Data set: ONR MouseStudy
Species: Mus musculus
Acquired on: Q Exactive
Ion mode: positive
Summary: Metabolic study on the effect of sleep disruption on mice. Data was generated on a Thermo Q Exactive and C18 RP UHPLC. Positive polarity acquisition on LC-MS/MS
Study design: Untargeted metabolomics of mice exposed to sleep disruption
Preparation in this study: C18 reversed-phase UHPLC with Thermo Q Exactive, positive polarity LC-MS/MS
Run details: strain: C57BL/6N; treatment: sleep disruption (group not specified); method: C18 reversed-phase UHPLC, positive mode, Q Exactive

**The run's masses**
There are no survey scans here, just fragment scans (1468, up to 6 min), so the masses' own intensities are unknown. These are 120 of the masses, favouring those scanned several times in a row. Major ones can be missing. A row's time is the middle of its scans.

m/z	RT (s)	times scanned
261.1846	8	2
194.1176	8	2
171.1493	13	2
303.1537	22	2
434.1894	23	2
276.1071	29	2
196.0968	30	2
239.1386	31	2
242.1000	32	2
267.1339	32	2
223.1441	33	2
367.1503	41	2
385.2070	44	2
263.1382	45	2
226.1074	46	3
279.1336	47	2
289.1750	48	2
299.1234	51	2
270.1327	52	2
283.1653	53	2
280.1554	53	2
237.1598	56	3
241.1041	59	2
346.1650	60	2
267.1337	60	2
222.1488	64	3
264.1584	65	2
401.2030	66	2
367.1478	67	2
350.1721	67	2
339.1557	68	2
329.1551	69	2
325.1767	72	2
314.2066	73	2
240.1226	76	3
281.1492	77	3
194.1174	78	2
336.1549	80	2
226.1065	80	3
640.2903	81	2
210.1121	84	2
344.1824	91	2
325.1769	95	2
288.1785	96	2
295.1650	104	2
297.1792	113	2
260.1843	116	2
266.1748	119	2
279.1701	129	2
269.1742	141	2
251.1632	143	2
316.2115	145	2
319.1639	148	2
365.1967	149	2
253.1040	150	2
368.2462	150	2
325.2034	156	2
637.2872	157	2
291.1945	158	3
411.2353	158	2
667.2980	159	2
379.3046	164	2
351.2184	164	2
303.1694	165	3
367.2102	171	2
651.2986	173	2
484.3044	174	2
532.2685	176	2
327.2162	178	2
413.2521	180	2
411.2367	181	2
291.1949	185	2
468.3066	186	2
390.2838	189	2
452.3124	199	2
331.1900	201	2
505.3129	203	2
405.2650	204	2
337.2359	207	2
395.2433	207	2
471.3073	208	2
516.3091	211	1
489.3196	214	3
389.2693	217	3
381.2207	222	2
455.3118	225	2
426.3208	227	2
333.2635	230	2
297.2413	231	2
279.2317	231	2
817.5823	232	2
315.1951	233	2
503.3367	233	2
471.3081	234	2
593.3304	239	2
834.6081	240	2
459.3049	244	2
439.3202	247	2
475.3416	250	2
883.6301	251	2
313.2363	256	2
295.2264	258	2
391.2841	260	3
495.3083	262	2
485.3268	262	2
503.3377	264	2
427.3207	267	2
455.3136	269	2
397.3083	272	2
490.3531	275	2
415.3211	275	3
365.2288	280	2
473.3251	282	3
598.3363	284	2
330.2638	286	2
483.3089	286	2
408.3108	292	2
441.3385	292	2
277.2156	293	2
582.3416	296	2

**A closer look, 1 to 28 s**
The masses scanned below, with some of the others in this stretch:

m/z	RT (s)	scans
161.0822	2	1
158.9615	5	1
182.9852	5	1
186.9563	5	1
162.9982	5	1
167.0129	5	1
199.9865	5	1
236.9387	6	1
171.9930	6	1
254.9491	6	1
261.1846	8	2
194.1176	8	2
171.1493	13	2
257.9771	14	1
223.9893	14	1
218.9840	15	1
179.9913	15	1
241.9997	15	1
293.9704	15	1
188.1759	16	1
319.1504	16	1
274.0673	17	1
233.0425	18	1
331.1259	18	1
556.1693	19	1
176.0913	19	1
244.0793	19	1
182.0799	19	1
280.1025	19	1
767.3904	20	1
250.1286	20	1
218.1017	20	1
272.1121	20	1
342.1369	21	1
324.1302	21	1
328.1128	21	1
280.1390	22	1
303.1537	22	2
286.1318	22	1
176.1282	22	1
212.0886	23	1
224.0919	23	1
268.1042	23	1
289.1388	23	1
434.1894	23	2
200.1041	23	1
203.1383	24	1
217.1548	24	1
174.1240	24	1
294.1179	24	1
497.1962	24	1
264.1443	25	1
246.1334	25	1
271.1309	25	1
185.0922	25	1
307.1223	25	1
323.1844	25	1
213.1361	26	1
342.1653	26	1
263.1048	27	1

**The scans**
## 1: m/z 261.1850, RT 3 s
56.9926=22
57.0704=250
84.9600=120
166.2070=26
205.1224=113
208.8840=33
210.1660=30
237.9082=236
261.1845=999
Best ion formula, uncertain: C17H25O2+. A better scan would help confirm this.

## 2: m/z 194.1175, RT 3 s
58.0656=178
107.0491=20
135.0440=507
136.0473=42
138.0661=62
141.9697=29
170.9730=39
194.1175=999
C11H16NO2+; most likely C11H15NO2 as [M+H]+. No structure assigned. A better scan would help confirm this. Confidence 0.88.
Peaks:
  m/z 58.0656 C3H8N+
  m/z 107.0491 C7H7O+ loss of C4H9NO
  m/z 135.0440 C8H7O2+ loss of C3H9N
  m/z 194.1175 C11H16NO2+ (precursor)
Chance of each structure for C11H15NO2 [M+H]+:
  Butyl 4-aminobenzoate, CCCCOC(=O)c1ccc(N)cc1 (0.23)
  1,3-Benzodioxolylbutanamine, CCC(N)Cc1ccc2c(c1)OCO2 (0.03)
  CNC(C)Cc1cccc(C(=O)O)c1 (in silico) (0.03)
  not listed (0.71)

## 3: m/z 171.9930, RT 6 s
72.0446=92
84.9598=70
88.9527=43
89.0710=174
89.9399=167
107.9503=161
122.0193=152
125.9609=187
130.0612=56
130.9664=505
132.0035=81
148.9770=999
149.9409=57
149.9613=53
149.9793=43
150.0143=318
Reads as inorganic or metal-containing ion. Confidence 0.80.

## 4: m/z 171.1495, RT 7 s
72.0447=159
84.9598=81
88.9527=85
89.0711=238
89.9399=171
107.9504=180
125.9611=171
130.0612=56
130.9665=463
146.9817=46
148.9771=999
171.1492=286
Best ion formula, uncertain: C9H19N2O+. Some main peaks are unassigned, so the spectrum may be mixed.

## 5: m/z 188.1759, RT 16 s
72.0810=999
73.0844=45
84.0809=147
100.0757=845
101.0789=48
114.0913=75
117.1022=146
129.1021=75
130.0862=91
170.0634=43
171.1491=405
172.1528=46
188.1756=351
Level 2: N1-Acetylspermidine | C9H21N3O | [M+H]+ | CC(=O)NCCCNCCCCN Stereochemistry is not determined. Class: Organic acids and derivatives / Carboximidic acids and derivatives.
Peaks:
  m/z 72.0810 C4H10N+
  m/z 84.0809 C5H10N+
  m/z 100.0757 C5H10NO+ loss of C4H12N2
  m/z 114.0913 C6H12NO+ loss of C3H10N2
  m/z 117.1022 C5H13N2O+ loss of C4H9N
  m/z 129.1021 C6H13N2O+ loss of C3H9N
  m/z 171.1491 C9H19N2O+ loss of NH3
  m/z 188.1756 C9H22N3O+ (precursor)

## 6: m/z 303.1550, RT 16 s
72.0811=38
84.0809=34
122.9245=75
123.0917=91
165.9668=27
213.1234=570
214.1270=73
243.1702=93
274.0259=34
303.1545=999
Best ion formula, uncertain: C13H23N2O6+. A better scan would help confirm this. Confidence 0.69.
Peaks:
  m/z 72.0811 C4H10N+
  m/z 84.0809 C5H10N+
  m/z 123.0917 C7H11N2+
  m/z 213.1234 C10H17N2O3+ loss of C3H6O3
  m/z 303.1545 C13H23N2O6+ (precursor)

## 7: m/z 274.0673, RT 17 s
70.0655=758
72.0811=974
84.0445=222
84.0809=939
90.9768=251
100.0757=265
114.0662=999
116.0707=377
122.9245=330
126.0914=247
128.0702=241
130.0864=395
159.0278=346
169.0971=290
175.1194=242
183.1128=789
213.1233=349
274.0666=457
By mass alone: 130.0864 C6H12NO2+, 116.0707 C5H10NO2+, 100.0757 C5H10NO+, 84.0809 C5H10N+, 84.0445 C4H6NO+, 72.0811 C4H10N+, 70.0655 C4H8N+. Commonly read as 84.0809 (lysine or pipecolate immonium), 84.0445 (glutamate or glutamine fragment), 70.0655 (proline immonium), though other structures fit. Ranked ion formulas (unconfirmed): C10H16N3O2S2+ 0.23. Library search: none.

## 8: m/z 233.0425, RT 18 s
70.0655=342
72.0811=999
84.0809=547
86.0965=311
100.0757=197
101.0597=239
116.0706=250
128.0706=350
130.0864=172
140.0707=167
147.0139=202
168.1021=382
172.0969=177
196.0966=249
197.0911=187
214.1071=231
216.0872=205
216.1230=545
By mass alone: 128.0706 C6H10NO2+, 116.0706 C5H10NO2+, 100.0757 C5H10NO+, 84.0809 C5H10N+, 72.0811 C4H10N+, 70.0655 C4H8N+. Commonly read as 84.0809 (lysine or pipecolate immonium), 70.0655 (proline immonium), though other structures fit. No formula scored well. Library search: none.

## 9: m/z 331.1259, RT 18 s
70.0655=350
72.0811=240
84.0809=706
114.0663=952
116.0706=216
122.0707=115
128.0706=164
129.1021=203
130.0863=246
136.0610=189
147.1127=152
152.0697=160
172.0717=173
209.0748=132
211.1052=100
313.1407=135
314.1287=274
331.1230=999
By mass alone: 147.1127 C6H15N2O2+, 130.0863 C6H12NO2+, 122.0707 C6H8N3+, 116.0706 C5H10NO2+, 84.0809 C5H10N+, 72.0811 C4H10N+, 70.0655 C4H8N+. Commonly read as 84.0809 (lysine or pipecolate immonium), 70.0655 (proline immonium), though other structures fit. No formula scored well. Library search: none.

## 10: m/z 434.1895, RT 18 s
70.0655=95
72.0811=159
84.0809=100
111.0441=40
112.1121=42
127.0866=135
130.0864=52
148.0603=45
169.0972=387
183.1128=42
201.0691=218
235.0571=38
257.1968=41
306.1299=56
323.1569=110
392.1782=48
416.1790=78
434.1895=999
C17H32N5O4S2+; most likely C17H31N5O4S2 as [M+H]+. No structure assigned. Confidence 0.86. Likely class: Carboxylic acids and derivatives.
Peaks:
  m/z 70.0655 C4H8N+
  m/z 72.0811 C4H10N+
  m/z 84.0809 C5H10N+
  m/z 111.0441 C6H7O2+
  m/z 112.1121 C7H14N+
  m/z 127.0866 C6H11N2O+
  m/z 130.0864 C6H12NO2+
  m/z 148.0603 C5H10NO4+
  m/z 169.0972 C8H13N2O2+
  m/z 183.1128 C9H15N2O2+
  m/z 257.1968 C12H25N4O2+
  m/z 306.1299 C12H24N3O2S2+
  m/z 323.1569 C12H27N4O2S2+
  m/z 392.1782 C15H30N5O3S2+ loss of C2H2O
  m/z 416.1790 C17H30N5O3S2+ loss of H2O
  m/z 434.1895 C17H32N5O4S2+ (precursor)

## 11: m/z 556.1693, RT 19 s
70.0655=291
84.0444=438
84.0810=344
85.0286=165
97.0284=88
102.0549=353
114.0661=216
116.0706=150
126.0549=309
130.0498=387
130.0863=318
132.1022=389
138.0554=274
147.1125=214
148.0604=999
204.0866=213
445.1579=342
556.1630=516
By mass alone: 147.1125 C6H15N2O2+, 138.0554 C7H8NO2+, 132.1022 C6H14NO2+, 130.0863 C6H12NO2+, 130.0498 C5H8NO3+, 116.0706 C5H10NO2+, 114.0661 C4H8N3O+, 102.0549 C4H8NO2+, 97.0284 C5H5O2+, 85.0286 C4H5O2+, 84.0810 C5H10N+, 84.0444 C4H6NO+, 70.0655 C4H8N+. Commonly read as 84.0810 (lysine or pipecolate immonium), 84.0444 (glutamate or glutamine fragment), 70.0655 (proline immonium), though other structures fit. No formula scored well. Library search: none.

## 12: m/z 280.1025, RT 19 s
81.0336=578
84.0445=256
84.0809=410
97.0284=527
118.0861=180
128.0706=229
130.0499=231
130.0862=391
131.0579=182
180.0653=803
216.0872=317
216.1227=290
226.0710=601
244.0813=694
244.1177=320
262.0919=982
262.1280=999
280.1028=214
C10H18NO8+; most likely C10H17NO8 as [M+H]+. No structure assigned. A better scan would help confirm this. Confidence 0.87.
Peaks:
  m/z 81.0336 C5H5O+
  m/z 84.0445 C4H6NO+
  m/z 84.0809 C5H10N+
  m/z 97.0284 C5H5O2+
  m/z 118.0861 C5H12NO2+
  m/z 128.0706 C6H10NO2+
  m/z 130.0499 C5H8NO3+
  m/z 130.0862 C6H12NO2+
  m/z 180.0653 C9H10NO3+
  m/z 216.0872 C9H14NO5+ loss of CH2O2 + H2O
  m/z 226.0710 C10H12NO5+ loss of 3 H2O
  m/z 244.0813 C10H14NO6+ loss of 2 H2O
  m/z 262.0919 C10H16NO7+ loss of H2O
  m/z 280.1028 C10H18NO8+ (precursor)
Chance of each structure for C10H17NO8 [M+H]+:
  O=C(O)CCC(NCC1(O)OCC(O)C1O)C(=O)O (in silico) (0.06)
  O=C(O)CCC(NCC(=O)C(O)C(O)CO)C(=O)O (in silico) (0.03)
  NC(CCC(=O)O)C(=O)OCC1OC(O)C(O)C1O (0.03)
  not listed (0.88)

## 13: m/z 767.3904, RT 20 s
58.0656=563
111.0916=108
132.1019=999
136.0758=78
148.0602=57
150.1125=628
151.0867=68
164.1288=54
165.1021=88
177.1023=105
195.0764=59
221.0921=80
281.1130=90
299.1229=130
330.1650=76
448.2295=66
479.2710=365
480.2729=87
By mass alone: 164.1288 C7H18NO3+, 151.0867 C8H11N2O+, 150.1125 C6H16NO3+, 136.0758 C8H10NO+, 111.0916 C6H11N2+, 58.0656 C3H8N+. No formula scored well. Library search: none.

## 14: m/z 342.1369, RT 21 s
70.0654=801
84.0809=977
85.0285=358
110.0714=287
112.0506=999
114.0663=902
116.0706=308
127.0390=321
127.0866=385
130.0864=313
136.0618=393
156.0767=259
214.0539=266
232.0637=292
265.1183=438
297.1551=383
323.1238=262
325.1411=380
Best ion formula, uncertain: C12H24NO10+. A better scan would help confirm this.

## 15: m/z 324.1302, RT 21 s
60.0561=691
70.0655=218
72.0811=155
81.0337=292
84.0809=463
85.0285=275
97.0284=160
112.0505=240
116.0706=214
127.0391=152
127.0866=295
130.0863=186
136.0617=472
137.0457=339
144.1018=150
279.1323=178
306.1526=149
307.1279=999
By mass alone: 130.0863 C6H12NO2+, 127.0391 C6H7O3+, 116.0706 C5H10NO2+, 85.0285 C4H5O2+, 84.0809 C5H10N+, 81.0337 C5H5O+, 72.0811 C4H10N+, 70.0655 C4H8N+. Commonly read as 84.0809 (lysine or pipecolate immonium), 70.0655 (proline immonium), though other structures fit. No formula scored well. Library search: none.

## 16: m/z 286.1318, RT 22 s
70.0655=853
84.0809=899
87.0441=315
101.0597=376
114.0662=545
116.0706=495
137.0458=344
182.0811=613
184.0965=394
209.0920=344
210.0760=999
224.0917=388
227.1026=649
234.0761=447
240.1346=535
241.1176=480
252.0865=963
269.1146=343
By mass alone: 116.0706 C5H10NO2+, 87.0441 C4H7O2+, 84.0809 C5H10N+, 70.0655 C4H8N+. Commonly read as 84.0809 (lysine or pipecolate immonium), 70.0655 (proline immonium), though other structures fit. No formula scored well. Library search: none.

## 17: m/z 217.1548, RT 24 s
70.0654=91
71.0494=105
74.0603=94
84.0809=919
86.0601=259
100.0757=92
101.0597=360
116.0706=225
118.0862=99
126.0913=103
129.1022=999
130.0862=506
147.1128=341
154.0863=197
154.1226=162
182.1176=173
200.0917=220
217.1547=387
Tentatively Lys-C4:0, CCCC(=O)NC(CCCCN)C(=O)O or a related isomer (C10H20N2O3, [M+H]+). Confidence 0.56. Likely class: Carboxylic acids and derivatives.
Peaks:
  m/z 70.0654 C4H8N+
  m/z 71.0494 C4H7O+
  m/z 74.0603 C3H8NO+
  m/z 84.0809 C5H10N+
  m/z 86.0601 C4H8NO+
  m/z 100.0757 C5H10NO+
  m/z 101.0597 C5H9O2+
  m/z 116.0706 C5H10NO2+
  m/z 118.0862 C5H12NO2+ loss of C5H9NO
  m/z 126.0913 C7H12NO+ loss of C3H9NO2
  m/z 129.1022 C6H13N2O+ loss of C4H8O2
  m/z 130.0862 C6H12NO2+ loss of C4H9NO
  m/z 147.1128 C6H15N2O2+ loss of C4H6O
  m/z 154.0863 C8H12NO2+
  m/z 154.1226 C9H16NO+ loss of CH5NO2
  m/z 182.1176 C10H16NO2+ loss of H2O + NH3
  m/z 217.1547 C10H21N2O3+ (precursor)

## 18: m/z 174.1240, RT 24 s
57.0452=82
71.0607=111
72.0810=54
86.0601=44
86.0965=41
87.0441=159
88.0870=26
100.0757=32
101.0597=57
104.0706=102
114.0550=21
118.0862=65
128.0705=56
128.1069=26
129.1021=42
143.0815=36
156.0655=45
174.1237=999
C7H16N3O2+; most likely C7H15N3O2 as [M+H]+. No structure assigned. Confidence 0.93. Likely class: Carboxylic acids and derivatives.
Peaks:
  m/z 57.0452 C2H5N2+
  m/z 71.0607 C3H7N2+
  m/z 72.0810 C4H10N+
  m/z 86.0601 C4H8NO+ loss of C3H8N2O
  m/z 86.0965 C5H12N+ loss of C2H4N2O2
  m/z 87.0441 C4H7O2+ loss of C3H9N3
  m/z 88.0870 C3H10N3+ loss of C4H6O2
  m/z 100.0757 C5H10NO+ loss of C2H6N2O
  m/z 101.0597 C5H9O2+ loss of C2H7N3
  m/z 104.0706 C4H10NO2+ loss of C3H6N2
  m/z 114.0550 C5H8NO2+ loss of C2H8N2
  m/z 118.0862 C5H12NO2+ loss of C2H4N2
  m/z 128.0705 C6H10NO2+ loss of CH6N2
  m/z 129.1021 C6H13N2O+ loss of CH3NO
  m/z 143.0815 C6H11N2O2+ loss of CH5N
  m/z 174.1237 C7H16N3O2+ (precursor)
Chance of each structure for C7H15N3O2 [M+H]+:
  CN=C(NC)NCCCC(=O)O (in silico) (0.22)
  not listed (0.78)

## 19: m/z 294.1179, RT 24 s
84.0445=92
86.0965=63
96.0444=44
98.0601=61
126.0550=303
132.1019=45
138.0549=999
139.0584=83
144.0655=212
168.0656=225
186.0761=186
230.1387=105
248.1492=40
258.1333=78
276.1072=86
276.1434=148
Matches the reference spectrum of N-Acetylmuramic Acid. Formula C11H19NO8, ion [M+H]+, structure C(C)(OC1C(O)C(CO)OC(O)C1NC(C)=O)C(=O)O. Belongs to Organic oxygen compounds / Organooxygen compounds.
Peaks:
  m/z 84.0445 C4H6NO+
  m/z 96.0444 C5H6NO+
  m/z 98.0601 C5H8NO+
  m/z 126.0550 C6H8NO2+
  m/z 138.0549 C7H8NO2+
  m/z 144.0655 C6H10NO3+
  m/z 168.0656 C8H10NO3+
  m/z 186.0761 C8H12NO4+
  m/z 276.1072 C11H18NO7+ loss of H2O

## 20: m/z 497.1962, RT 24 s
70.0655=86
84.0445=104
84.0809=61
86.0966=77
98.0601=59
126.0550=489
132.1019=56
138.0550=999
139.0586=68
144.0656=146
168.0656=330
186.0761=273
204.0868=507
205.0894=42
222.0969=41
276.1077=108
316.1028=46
[M+H]+ of C19H32N2O13; probably (NAG)(NAM)-None, CC(=O)NC1C(OC2C(CO)OC(O)C(NC(C)=O)C2OC(C)C(=O)O)OC(CO)C(O)C1O or a near isomer. Confidence 0.76. Likely class: Organooxygen compounds.
Peaks:
  m/z 70.0655 C4H8N+
  m/z 84.0445 C4H6NO+
  m/z 84.0809 C5H10N+
  m/z 86.0966 C5H12N+
  m/z 98.0601 C5H8NO+
  m/z 126.0550 C6H8NO2+
  m/z 132.1019 C6H14NO2+
  m/z 138.0550 C7H8NO2+
  m/z 144.0656 C6H10NO3+
  m/z 168.0656 C8H10NO3+
  m/z 186.0761 C8H12NO4+
  m/z 204.0868 C8H14NO5+
  m/z 222.0969 C8H16NO6+
  m/z 276.1077 C11H18NO7+
  m/z 316.1028 C13H18NO8+
Chance of each structure for C19H32N2O13 [M+H]+:
  (NAG)(NAM)-None, CC(=O)NC1C(OC2C(CO)OC(O)C(NC(C)=O)C2OC(C)C(=O)O)OC(CO)C(O)C1O (0.23)
  beta-MurNAc-(1->4)-GlcpNAc, CC(=O)NC1C(O)OC(CO)C(OC2OC(CO)C(O)C(OC(C)C(=O)O)C2NC(C)=O)C1O (0.15)
  not listed (0.62)

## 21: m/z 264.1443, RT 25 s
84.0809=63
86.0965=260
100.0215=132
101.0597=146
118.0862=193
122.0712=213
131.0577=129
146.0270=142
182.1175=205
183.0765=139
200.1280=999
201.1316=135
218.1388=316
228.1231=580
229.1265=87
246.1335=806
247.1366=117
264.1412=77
C11H22NO6+; most likely C11H21NO6 as [M+H]+. No structure assigned. Confidence 0.97. Likely class: Carboxylic acids and derivatives.
Peaks:
  m/z 84.0809 C5H10N+
  m/z 86.0965 C5H12N+
  m/z 101.0597 C5H9O2+
  m/z 118.0862 C5H12NO2+
  m/z 182.1175 C10H16NO2+
  m/z 200.1280 C10H18NO3+ loss of CH2O2 + H2O
  m/z 218.1388 C10H20NO4+ loss of CH2O2
  m/z 228.1231 C11H18NO4+ loss of 2 H2O
  m/z 246.1335 C11H20NO5+ loss of H2O
  m/z 264.1412 C11H22NO6+ (precursor)
Chance of each structure for C11H21NO6 [M+H]+:
  CC(C)CC(NCC(=O)C(O)C(O)CO)C(=O)O (0.19)
  CC(C)CC(NCC1(O)OCC(O)C1O)C(=O)O (in silico) (0.06)
  not listed (0.75)

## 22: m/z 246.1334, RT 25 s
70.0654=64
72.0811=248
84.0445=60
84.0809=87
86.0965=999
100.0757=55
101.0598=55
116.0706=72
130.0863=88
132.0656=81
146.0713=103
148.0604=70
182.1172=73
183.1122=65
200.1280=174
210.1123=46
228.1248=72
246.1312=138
Comes out with scan 21, and together they fit one molecule, C11H21NO6, as [M+H]+ there and [M+H-H2O]+ here. So this ion is probably C11H20NO5+.
Peaks:
  m/z 70.0654 C4H8N+
  m/z 72.0811 C4H10N+
  m/z 84.0445 C4H6NO+
  m/z 84.0809 C5H10N+
  m/z 86.0965 C5H12N+
  m/z 100.0757 C5H10NO+
  m/z 101.0598 C5H9O2+
  m/z 116.0706 C5H10NO2+
  m/z 130.0863 C6H12NO2+
  m/z 132.0656 C5H10NO3+
  m/z 148.0604 C5H10NO4+ loss of C6H10O
  m/z 182.1172 C10H16NO2+ loss of CH2O2 + H2O
  m/z 200.1280 C10H18NO3+ loss of CH2O2
  m/z 210.1123 C11H16NO3+ loss of 2 H2O
  m/z 246.1312 C11H20NO5+ (precursor)

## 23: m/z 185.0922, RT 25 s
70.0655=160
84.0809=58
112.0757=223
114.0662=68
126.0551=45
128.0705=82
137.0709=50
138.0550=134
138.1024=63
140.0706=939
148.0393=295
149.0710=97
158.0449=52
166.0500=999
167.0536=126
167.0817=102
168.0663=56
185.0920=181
The ion is C8H13N2O3+. Confidence 0.98.
Peaks:
  m/z 70.0655 C4H8N+
  m/z 84.0809 C5H10N+
  m/z 112.0757 C6H10NO+ loss of C2H3NO2
  m/z 126.0551 C6H8NO2+ loss of C2H5NO
  m/z 128.0705 C6H10NO2+ loss of C2H3NO
  m/z 137.0709 C7H9N2O+ loss of CH4O2
  m/z 138.0550 C7H8NO2+ loss of CH5NO
  m/z 140.0706 C7H10NO2+ loss of CH3NO
  m/z 149.0710 C8H9N2O+ loss of 2 H2O
  m/z 167.0817 C8H11N2O2+ loss of H2O
  m/z 168.0663 C8H10NO3+ loss of NH3
  m/z 185.0920 C8H13N2O3+ (precursor)

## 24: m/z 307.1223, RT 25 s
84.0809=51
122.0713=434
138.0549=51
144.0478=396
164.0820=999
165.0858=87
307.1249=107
C14H19N4O2S+; most likely C14H19N4O2S as [M]+. No structure assigned. Confidence 0.96. Likely class: Diazines.
Peaks:
  m/z 84.0809 C5H10N+
  m/z 122.0713 C6H8N3+
  m/z 138.0549 C7H8NO2+
  m/z 144.0478 C6H10NOS+
  m/z 164.0820 C8H10N3O+
  m/z 307.1249 C14H19N4O2S+ (precursor)
Chance of each structure for C14H19N4O2S [M]+:
  CC(=O)Nc1nc(C)ncc1C[n+]1csc(CCO)c1C (in silico) (0.20)
  CC(=O)OCCc1sc[n+](Cc2cnc(C)nc2N)c1C (0.09)
  CC(=O)Nc1ccc(C[n+]2csc(CCO)c2C)c(N)n1 (0.03)
  not listed (0.68)

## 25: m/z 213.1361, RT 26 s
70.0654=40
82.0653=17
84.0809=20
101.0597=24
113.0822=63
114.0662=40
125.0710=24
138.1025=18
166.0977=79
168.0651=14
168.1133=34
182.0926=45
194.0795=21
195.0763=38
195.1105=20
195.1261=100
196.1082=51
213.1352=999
Best ion formula, uncertain: C9H17N4O2+. Confidence 0.85.
Peaks:
  m/z 70.0654 C4H8N+
  m/z 82.0653 C5H8N+
  m/z 84.0809 C5H10N+
  m/z 101.0597 C5H9O2+
  m/z 113.0822 C4H9N4+
  m/z 114.0662 C4H8N3O+ loss of C5H9NO
  m/z 125.0710 C6H9N2O+ loss of C3H8N2O
  m/z 138.1025 C7H12N3+ loss of C2H5NO2
  m/z 166.0977 C8H12N3O+ loss of CH5NO
  m/z 168.1133 C8H14N3O+ loss of CH3NO
  m/z 182.0926 C8H12N3O2+ loss of CH5N
  m/z 196.1082 C9H14N3O2+ loss of NH3
  m/z 213.1352 C9H17N4O2+ (precursor)

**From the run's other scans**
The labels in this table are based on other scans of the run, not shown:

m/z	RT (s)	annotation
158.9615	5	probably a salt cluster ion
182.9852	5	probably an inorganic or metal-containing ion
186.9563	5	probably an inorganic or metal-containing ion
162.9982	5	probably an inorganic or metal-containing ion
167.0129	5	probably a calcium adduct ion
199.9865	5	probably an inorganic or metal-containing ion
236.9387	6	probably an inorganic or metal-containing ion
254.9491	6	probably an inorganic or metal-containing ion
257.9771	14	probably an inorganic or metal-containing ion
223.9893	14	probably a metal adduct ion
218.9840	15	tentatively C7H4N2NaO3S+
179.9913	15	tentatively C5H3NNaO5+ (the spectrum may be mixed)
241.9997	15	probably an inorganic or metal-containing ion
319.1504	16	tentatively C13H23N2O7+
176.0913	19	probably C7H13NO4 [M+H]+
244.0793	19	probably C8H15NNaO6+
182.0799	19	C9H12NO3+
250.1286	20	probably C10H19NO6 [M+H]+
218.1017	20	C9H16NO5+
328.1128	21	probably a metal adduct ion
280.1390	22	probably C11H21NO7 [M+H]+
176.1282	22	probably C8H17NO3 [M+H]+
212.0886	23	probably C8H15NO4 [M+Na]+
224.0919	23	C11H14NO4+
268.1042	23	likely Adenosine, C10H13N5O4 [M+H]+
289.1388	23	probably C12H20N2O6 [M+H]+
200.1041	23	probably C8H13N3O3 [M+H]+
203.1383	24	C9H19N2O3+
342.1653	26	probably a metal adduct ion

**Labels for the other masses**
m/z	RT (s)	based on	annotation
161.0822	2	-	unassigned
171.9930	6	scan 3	probably an inorganic or metal-containing ion
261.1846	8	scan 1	tentatively C17H25O2+
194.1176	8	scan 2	probably C11H15NO2 [M+H]+
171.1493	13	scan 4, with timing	probably [M+H-NH3]+ of the molecule that gives 188.1759 (putatively N1-Acetylspermidine)
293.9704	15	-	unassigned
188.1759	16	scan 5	putatively N1-Acetylspermidine, C9H21N3O [M+H]+
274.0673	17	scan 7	unassigned
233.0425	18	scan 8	unassigned
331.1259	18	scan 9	unassigned
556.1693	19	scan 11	unassigned
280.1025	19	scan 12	probably C10H17NO8 [M+H]+
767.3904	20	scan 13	unassigned
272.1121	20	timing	probably [M+H-NH3]+ of the molecule that gives 289.1388 (C12H20N2O6)
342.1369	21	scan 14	tentatively C12H24NO10+
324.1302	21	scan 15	unassigned
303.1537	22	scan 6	tentatively C13H23N2O6+
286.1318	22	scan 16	unassigned
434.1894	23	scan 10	probably C17H31N5O4S2 [M+H]+
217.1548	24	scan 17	tentatively Lys-C4:0 or an isomer, C10H20N2O3 [M+H]+
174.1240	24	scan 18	probably C7H15N3O2 [M+H]+
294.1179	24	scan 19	putatively N-Acetylmuramic Acid, C11H19NO8 [M+H]+
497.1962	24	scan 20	likely (NAG)(NAM)-None or an isomer, C19H32N2O13 [M+H]+
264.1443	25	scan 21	probably C11H21NO6 [M+H]+
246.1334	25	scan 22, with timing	probably [M+H-H2O]+ of the molecule that gives 264.1443 (C11H21NO6)
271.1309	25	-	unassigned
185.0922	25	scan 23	C8H13N2O3+
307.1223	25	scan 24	probably C14H19N4O2S [M]+
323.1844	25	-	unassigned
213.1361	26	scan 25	tentatively C9H17N4O2+
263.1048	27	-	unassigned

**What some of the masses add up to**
- At 16 s, 2 masses probably come from one molecule, putatively N1-Acetylspermidine (C9H21N3O): 188.1759 [M+H]+ and 171.1493 [M+H-NH3]+.
- At 23 s, 2 masses probably come from one molecule, C12H20N2O6: 289.1388 [M+H]+ and 272.1121 [M+H-NH3]+.
- At 25 s, 2 masses probably come from one molecule, C11H21NO6: 264.1443 [M+H]+ and 246.1334 [M+H-H2O]+.